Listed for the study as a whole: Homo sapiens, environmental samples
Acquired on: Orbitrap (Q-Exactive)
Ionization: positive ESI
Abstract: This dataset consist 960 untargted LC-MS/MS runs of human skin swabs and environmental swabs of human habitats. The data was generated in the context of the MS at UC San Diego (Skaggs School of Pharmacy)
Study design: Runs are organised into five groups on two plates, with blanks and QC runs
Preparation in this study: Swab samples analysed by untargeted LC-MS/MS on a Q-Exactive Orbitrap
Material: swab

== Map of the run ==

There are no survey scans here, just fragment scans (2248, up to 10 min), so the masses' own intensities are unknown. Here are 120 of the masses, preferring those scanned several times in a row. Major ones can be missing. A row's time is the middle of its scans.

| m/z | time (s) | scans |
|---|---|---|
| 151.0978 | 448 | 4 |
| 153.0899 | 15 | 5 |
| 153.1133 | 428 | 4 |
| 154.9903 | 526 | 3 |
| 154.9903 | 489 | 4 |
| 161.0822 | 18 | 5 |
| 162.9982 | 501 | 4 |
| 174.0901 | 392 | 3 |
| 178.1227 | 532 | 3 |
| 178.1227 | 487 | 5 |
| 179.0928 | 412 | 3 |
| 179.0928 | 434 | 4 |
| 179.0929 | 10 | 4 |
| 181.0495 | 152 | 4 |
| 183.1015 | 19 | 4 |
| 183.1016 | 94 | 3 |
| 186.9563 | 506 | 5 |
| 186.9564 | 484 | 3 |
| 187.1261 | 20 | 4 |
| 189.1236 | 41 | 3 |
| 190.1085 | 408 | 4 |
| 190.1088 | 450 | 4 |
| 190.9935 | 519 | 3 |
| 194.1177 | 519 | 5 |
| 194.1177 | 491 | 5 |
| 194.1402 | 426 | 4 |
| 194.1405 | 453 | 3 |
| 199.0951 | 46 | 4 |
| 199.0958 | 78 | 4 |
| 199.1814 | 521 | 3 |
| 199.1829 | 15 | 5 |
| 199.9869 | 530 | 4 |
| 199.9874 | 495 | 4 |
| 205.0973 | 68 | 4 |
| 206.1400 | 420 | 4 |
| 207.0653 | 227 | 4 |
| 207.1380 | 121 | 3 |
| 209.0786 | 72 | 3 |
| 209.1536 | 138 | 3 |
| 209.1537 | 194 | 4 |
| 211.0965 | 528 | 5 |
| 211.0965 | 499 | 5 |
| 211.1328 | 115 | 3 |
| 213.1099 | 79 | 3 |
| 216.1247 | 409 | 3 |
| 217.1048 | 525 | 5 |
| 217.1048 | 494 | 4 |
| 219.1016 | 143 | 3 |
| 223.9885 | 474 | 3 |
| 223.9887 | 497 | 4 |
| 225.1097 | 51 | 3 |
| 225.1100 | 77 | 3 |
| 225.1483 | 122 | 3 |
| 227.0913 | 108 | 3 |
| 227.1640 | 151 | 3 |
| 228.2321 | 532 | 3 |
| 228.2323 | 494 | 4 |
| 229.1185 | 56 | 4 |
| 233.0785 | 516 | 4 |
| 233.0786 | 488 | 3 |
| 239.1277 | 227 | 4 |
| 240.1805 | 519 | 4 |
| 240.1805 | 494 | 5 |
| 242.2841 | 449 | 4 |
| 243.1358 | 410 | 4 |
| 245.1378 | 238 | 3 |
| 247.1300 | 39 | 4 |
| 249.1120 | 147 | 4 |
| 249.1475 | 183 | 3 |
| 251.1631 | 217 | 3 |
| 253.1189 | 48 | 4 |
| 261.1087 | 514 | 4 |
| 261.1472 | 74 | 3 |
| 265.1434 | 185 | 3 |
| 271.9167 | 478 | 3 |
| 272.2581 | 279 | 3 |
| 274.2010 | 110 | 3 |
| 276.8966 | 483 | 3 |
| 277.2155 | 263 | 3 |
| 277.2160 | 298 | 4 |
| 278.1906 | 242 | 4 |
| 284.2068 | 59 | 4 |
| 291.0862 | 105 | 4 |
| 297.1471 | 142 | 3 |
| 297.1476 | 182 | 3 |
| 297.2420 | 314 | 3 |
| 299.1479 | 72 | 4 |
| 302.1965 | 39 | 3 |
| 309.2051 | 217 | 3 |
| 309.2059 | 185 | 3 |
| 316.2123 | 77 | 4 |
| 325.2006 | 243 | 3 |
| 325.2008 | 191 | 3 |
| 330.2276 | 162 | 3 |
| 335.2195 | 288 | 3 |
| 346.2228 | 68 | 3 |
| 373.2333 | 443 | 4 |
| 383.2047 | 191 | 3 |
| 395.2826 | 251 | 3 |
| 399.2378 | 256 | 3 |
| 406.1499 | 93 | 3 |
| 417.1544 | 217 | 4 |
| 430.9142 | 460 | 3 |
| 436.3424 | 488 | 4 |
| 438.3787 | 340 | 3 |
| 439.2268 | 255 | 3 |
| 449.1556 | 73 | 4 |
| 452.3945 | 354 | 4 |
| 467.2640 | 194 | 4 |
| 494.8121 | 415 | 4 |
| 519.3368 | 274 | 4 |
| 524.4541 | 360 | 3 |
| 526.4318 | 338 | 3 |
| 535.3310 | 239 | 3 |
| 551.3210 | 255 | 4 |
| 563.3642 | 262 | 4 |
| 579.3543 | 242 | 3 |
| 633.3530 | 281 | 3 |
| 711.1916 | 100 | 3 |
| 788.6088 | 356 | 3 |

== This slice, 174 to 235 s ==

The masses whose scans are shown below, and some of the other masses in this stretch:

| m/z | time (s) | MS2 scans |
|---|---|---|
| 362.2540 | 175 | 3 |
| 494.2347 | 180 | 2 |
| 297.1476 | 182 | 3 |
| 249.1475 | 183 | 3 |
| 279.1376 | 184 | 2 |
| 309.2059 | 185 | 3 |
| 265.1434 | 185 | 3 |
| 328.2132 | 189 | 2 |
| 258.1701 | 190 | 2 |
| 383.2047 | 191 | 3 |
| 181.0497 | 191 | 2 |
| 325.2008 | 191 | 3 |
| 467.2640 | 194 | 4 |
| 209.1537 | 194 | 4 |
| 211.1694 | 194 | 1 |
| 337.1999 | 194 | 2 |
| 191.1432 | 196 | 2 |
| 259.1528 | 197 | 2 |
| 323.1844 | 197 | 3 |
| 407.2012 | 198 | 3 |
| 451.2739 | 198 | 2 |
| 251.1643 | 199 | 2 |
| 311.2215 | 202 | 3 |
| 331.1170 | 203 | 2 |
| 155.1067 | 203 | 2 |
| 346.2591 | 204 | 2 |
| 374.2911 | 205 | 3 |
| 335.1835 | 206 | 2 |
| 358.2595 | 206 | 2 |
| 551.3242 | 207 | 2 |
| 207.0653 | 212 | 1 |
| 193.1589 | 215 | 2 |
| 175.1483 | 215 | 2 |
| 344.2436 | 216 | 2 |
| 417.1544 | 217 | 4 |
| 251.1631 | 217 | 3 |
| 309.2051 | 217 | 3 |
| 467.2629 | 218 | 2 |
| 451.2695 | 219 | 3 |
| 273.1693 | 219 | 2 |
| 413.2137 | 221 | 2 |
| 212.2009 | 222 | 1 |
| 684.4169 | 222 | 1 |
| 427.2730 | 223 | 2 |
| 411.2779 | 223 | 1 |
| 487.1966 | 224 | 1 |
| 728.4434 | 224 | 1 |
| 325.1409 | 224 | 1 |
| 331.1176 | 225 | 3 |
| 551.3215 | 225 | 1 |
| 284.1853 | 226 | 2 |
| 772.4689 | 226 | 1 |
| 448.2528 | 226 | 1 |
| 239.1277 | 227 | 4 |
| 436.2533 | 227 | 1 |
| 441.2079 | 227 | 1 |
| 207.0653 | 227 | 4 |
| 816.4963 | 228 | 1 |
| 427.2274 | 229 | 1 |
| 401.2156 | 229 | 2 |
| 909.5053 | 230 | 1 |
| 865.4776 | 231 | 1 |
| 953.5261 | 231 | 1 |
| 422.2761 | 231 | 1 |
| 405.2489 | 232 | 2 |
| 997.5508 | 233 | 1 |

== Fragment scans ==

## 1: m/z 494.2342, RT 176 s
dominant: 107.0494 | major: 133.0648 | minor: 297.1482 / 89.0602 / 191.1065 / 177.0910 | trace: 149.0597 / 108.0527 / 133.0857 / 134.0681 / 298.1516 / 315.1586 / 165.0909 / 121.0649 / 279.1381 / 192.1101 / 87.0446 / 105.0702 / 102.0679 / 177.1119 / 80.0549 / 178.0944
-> Low-mass fragments fit 107.0494 C7H7O+, 89.0602 C4H9O2+. Candidate ion formulas, none certain: C20H36N3O11+ 0.10. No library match.

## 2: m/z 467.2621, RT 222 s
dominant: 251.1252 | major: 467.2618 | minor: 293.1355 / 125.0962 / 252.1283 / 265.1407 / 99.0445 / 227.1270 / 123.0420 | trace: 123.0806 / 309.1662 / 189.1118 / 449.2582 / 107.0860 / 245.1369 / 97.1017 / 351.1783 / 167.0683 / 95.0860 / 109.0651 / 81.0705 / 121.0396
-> Low-mass fragments fit 109.0651 C7H9O+, 107.0860 C8H11+, 99.0445 C5H7O2+, 97.1017 C7H13+, 95.0860 C7H11+. Candidate ion formulas, none certain: C23H40NaO8+ 0.13. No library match.

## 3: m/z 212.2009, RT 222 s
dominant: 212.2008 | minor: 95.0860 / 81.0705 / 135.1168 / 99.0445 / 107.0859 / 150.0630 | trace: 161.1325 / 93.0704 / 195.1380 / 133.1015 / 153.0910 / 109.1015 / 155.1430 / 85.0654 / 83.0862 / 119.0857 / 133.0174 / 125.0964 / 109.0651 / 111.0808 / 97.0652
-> The ion is C13H26NO+.

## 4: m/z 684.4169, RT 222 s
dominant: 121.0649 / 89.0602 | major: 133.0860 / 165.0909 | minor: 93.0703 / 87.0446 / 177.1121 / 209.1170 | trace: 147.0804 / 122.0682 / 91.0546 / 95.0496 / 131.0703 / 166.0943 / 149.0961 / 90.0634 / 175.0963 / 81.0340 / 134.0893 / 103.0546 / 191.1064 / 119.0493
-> Tentatively OCCOCCOCCOCCOCCOCCOCCOCCOCCOCCOCCOCCOCCOc1ccccc1 (C32H58O14, [M+NH4]+). Likely class: Phenol ethers.
Possible structures for C32H58O14 [M+NH4]+ (probability):
  OCCOCCOCCOCCOCCOCCOCCOCCOCCOCCOCCOCCOCCOc1ccccc1 (61%)
  something else (39%)

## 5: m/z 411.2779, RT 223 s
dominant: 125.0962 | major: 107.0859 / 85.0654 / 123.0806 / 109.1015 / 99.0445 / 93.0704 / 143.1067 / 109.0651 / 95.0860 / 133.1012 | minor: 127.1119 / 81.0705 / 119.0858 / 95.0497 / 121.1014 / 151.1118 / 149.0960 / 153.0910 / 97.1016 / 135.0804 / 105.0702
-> Low-mass fragments fit 109.1015 C8H13+, 107.0859 C8H11+, 99.0445 C5H7O2+, 93.0704 C7H9+, 85.0654 C5H9O+. No confident formula. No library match.

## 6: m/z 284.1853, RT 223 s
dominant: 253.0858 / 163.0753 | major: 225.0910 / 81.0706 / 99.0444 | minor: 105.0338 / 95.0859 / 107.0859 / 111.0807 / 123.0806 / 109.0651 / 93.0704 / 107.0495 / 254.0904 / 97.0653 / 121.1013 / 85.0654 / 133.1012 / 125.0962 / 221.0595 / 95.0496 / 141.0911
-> C15H26NO4+; most likely C15H22O4 as [M+NH4]+. No structure assigned.

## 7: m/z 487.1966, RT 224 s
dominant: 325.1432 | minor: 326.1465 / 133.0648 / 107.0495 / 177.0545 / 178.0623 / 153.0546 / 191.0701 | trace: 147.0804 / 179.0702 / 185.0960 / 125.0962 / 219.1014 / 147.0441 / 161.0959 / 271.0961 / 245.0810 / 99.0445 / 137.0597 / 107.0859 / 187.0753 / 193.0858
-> Mass differences fit C6H10O5 to 325.1432. Ion formula probably C26H31O9+. A better scan would help confirm this.

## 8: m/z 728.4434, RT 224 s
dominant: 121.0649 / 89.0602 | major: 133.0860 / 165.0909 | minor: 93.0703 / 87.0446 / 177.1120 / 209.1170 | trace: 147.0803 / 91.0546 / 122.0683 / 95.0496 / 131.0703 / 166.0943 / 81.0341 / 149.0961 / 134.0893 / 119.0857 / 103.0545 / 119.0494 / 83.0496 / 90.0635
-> Tentatively OCCOCCOCCOCCOCCOCCOCCOCCOCCOCCOCCOCCOCCOCCOc1ccccc1 (C34H62O15, [M+NH4]+). Likely class: Phenol ethers.
Possible structures for C34H62O15 [M+NH4]+ (probability):
  OCCOCCOCCOCCOCCOCCOCCOCCOCCOCCOCCOCCOCCOCCOc1ccccc1 (64%)
  something else (36%)

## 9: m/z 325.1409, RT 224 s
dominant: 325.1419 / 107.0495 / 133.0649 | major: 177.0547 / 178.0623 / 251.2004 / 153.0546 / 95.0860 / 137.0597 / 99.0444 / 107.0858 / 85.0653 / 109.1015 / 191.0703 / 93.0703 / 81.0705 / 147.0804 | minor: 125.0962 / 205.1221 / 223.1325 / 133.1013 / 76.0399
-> Low-mass fragments fit 153.0546 C8H9O3+, 107.0858 C8H11+, 107.0495 C7H7O+, 99.0444 C5H7O2+, 95.0860 C7H11+. No confident formula. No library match.

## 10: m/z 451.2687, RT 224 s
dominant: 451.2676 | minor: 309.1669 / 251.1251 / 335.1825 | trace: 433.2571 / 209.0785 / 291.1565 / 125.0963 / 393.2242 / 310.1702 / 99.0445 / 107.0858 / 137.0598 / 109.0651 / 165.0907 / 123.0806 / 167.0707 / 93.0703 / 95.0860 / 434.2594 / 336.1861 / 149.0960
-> Low-mass fragments fit 109.0651 C7H9O+, 107.0858 C8H11+, 99.0445 C5H7O2+, 95.0860 C7H11+, 93.0703 C7H9+. No confident formula. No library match.

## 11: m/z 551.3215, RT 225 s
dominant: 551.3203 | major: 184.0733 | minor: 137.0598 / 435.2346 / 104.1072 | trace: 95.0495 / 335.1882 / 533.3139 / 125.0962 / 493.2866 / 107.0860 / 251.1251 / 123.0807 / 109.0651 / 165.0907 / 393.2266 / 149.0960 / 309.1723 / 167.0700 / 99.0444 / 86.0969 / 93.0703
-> Low-mass fragments fit 149.0960 C10H13O+, 109.0651 C7H9O+, 107.0860 C8H11+, 104.1072 C5H14NO+, 95.0495 C6H7O+. No confident formula. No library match.

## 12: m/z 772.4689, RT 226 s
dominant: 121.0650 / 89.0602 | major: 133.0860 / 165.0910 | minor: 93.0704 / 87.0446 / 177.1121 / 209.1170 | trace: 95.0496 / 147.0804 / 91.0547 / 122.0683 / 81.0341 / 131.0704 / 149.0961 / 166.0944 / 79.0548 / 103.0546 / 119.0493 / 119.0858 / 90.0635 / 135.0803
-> Likely OCCOCCOCCOCCOCCOCCOCCOCCOCCOCCOCCOCCOCCOCCOCCOc1ccccc1 (C36H66O16, [M+NH4]+). Likely class: Phenol ethers.
Possible structures for C36H66O16 [M+NH4]+ (probability):
  OCCOCCOCCOCCOCCOCCOCCOCCOCCOCCOCCOCCOCCOCCOCCOc1ccccc1 (72%)
  something else (28%)

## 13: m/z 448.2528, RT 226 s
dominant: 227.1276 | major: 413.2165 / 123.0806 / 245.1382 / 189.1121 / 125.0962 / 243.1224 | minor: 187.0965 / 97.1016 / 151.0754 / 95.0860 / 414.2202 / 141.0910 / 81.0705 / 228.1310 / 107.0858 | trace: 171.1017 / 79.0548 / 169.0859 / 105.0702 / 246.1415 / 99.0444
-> Mass differences fit H2O + NH3 to 413.2165. Ion formula probably C21H38NO9+.

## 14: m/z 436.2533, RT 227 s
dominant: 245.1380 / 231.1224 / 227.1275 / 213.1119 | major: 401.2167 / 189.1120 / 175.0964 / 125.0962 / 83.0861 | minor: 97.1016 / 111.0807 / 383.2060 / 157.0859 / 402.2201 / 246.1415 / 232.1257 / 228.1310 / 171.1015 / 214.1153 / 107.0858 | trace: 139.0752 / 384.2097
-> Mass differences fit H2O + NH3 to 401.2167. Ion formula probably C20H38NO9+.

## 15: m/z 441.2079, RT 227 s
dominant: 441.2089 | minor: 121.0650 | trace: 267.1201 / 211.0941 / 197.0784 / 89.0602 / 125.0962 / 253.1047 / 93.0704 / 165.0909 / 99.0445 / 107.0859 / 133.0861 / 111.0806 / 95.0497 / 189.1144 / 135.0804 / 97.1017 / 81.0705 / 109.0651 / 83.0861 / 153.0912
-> Ion formula probably C20H34NaO9+.

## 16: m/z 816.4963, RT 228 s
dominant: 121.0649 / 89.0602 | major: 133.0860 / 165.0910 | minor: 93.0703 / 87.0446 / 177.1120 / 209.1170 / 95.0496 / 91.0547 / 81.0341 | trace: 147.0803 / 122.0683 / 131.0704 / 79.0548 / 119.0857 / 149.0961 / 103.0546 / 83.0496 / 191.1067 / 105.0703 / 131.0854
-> C38H74NO17+; most likely C38H70O17 as [M+NH4]+. No structure assigned.
Possible structures for C38H70O17 [M+NH4]+ (probability):
  OCCOCCOCCOCCOCCOCCOCCOCCOCCOCCOCCOCCOCCOCCOCCOCCOc1ccccc1 (in silico) (21%)
  something else (79%)

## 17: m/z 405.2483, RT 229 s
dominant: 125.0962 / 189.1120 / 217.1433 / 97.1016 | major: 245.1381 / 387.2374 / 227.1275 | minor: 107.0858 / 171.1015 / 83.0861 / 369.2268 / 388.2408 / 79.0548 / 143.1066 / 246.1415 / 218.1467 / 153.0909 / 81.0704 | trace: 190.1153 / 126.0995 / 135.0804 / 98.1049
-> Mass differences fit H2O to 387.2374, 2 H2O to 369.2268. Ion formula probably C20H37O8+.

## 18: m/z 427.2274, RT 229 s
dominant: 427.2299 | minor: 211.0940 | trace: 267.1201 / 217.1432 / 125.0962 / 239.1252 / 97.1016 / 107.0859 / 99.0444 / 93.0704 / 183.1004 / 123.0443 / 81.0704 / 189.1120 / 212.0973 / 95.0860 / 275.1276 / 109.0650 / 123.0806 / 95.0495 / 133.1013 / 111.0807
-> Low-mass fragments fit 123.0443 C7H7O2+, 107.0859 C8H11+, 99.0444 C5H7O2+, 97.1016 C7H13+, 93.0704 C7H9+. No confident formula. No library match.

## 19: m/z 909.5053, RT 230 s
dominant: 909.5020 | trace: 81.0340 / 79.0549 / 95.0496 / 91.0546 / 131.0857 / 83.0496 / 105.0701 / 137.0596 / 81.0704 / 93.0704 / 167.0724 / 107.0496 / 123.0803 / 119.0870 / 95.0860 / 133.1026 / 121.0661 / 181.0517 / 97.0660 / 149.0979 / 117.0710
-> Tentatively OCCOCCOCCOCCOCCOCCOCCOCCOCCOCCOCCOCCOCCOCCOCCOCCOCCOCCOc1ccccc1 (C42H78O19, [M+Na]+). Another ion of the same compound would help confirm this.

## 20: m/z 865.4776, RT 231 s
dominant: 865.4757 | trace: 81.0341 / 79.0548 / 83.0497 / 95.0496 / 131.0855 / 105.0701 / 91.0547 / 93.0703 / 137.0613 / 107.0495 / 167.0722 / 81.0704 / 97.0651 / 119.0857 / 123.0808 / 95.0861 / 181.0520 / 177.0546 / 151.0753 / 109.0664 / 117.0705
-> Ion formula probably C42H73O18+. Another ion of the same compound would help confirm this.

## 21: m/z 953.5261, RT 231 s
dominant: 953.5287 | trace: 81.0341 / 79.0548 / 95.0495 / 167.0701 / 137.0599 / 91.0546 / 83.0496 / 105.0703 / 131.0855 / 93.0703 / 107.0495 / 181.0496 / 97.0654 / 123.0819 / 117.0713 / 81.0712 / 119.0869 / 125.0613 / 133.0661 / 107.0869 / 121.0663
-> Low-mass fragments fit 95.0495 C6H7O+, 91.0546 C7H7+, 83.0496 C5H7O+, 81.0341 C5H5O+, 79.0548 C6H7+. No confident formula. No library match.

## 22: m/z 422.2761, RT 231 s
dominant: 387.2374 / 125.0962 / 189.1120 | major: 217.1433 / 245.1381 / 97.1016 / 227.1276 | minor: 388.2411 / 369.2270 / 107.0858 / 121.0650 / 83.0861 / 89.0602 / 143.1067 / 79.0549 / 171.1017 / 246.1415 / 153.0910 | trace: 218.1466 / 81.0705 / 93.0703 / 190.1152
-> Ion formula probably C20H40NO8+.

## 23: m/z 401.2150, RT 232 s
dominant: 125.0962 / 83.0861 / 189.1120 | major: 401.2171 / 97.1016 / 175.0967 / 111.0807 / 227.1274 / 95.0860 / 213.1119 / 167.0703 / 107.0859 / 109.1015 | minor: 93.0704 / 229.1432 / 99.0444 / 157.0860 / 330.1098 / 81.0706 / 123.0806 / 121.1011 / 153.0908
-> C20H33O8+; most likely C20H32O8 as [M+H]+. No structure assigned. A better scan would help confirm this.
Possible structures for C20H32O8 [M+H]+ (probability):
  (AA-BD)2 cylic, O=C1CCCCC(=O)OCCCCOC(=O)CCCCC(=O)OCCCCO1 (36%)
  something else (64%)

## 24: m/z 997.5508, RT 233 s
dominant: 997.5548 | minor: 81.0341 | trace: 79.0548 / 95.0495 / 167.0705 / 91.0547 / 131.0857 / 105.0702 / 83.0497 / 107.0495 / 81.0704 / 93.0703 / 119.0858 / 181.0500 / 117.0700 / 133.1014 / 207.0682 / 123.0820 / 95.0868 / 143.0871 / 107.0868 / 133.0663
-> Low-mass fragments fit 131.0857 C10H11+, 95.0495 C6H7O+, 91.0547 C7H7+, 81.0341 C5H5O+, 79.0548 C6H7+. No confident formula. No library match.

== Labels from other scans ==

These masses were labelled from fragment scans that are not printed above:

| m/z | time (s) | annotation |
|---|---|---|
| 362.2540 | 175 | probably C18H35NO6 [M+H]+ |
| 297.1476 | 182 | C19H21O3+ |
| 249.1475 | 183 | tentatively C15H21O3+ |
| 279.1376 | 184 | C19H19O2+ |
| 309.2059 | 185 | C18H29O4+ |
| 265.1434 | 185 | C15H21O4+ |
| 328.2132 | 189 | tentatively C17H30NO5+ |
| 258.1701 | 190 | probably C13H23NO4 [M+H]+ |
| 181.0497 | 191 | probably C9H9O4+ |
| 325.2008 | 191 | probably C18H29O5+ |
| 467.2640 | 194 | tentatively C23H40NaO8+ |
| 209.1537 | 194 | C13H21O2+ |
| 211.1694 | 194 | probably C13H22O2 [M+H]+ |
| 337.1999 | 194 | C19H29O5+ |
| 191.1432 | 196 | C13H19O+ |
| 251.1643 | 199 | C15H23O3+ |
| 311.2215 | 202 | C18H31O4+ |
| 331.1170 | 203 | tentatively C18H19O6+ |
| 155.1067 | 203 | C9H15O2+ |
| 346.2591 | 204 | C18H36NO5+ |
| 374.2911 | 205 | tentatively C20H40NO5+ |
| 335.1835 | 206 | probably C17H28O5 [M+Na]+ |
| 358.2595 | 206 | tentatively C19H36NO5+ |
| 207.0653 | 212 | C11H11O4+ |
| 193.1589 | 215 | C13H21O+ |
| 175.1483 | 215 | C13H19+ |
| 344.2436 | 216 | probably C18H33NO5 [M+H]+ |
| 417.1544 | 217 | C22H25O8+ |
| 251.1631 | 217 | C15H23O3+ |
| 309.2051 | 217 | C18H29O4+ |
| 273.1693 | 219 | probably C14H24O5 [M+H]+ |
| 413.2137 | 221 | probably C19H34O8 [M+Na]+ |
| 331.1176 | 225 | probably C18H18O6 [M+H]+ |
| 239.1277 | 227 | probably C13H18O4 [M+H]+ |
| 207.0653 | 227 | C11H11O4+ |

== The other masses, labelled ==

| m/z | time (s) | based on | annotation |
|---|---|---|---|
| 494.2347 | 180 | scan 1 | no label |
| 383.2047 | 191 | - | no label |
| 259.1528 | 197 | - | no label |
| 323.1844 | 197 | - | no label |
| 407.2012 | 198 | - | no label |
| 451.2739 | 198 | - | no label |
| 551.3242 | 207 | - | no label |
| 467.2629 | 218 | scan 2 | no label |
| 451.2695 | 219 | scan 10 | no label |
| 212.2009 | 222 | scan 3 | probably C13H26NO+ |
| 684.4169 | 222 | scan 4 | tentatively OCCOCCOCCOCCOCCOCCOCCOCCOCCOCCOCCOCCOCCOc1ccccc1, C32H58O14 [M+NH4]+, usually a lab contaminant |
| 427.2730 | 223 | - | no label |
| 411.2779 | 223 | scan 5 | no label |
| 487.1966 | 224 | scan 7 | tentatively C26H31O9+ |
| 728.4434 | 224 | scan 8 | tentatively OCCOCCOCCOCCOCCOCCOCCOCCOCCOCCOCCOCCOCCOCCOc1ccccc1, C34H62O15 [M+NH4]+, usually a lab contaminant |
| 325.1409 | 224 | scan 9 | no label |
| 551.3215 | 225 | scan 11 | no label |
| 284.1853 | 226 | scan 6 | probably C15H22O4 [M+NH4]+ |
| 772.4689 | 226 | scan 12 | likely OCCOCCOCCOCCOCCOCCOCCOCCOCCOCCOCCOCCOCCOCCOCCOc1ccccc1, C36H66O16 [M+NH4]+, usually a lab contaminant |
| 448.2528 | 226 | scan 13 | tentatively C21H38NO9+ |
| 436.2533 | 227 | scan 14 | tentatively C20H38NO9+ |
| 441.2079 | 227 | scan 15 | tentatively C20H34NaO9+ |
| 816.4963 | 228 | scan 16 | probably C38H70O17 [M+NH4]+, in a PEG-type series, so probably a contaminant |
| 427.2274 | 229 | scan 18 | no label |
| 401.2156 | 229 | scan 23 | probably C20H32O8 [M+H]+ |
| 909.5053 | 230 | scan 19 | tentatively OCCOCCOCCOCCOCCOCCOCCOCCOCCOCCOCCOCCOCCOCCOCCOCCOCCOCCOc1ccccc1, C42H78O19 [M+Na]+, usually a lab contaminant |
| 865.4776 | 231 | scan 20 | tentatively C42H73O18+ |
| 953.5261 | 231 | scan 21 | no label |
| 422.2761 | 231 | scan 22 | tentatively C20H40NO8+ |
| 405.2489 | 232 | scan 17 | tentatively C20H37O8+ |
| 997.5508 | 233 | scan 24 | no label |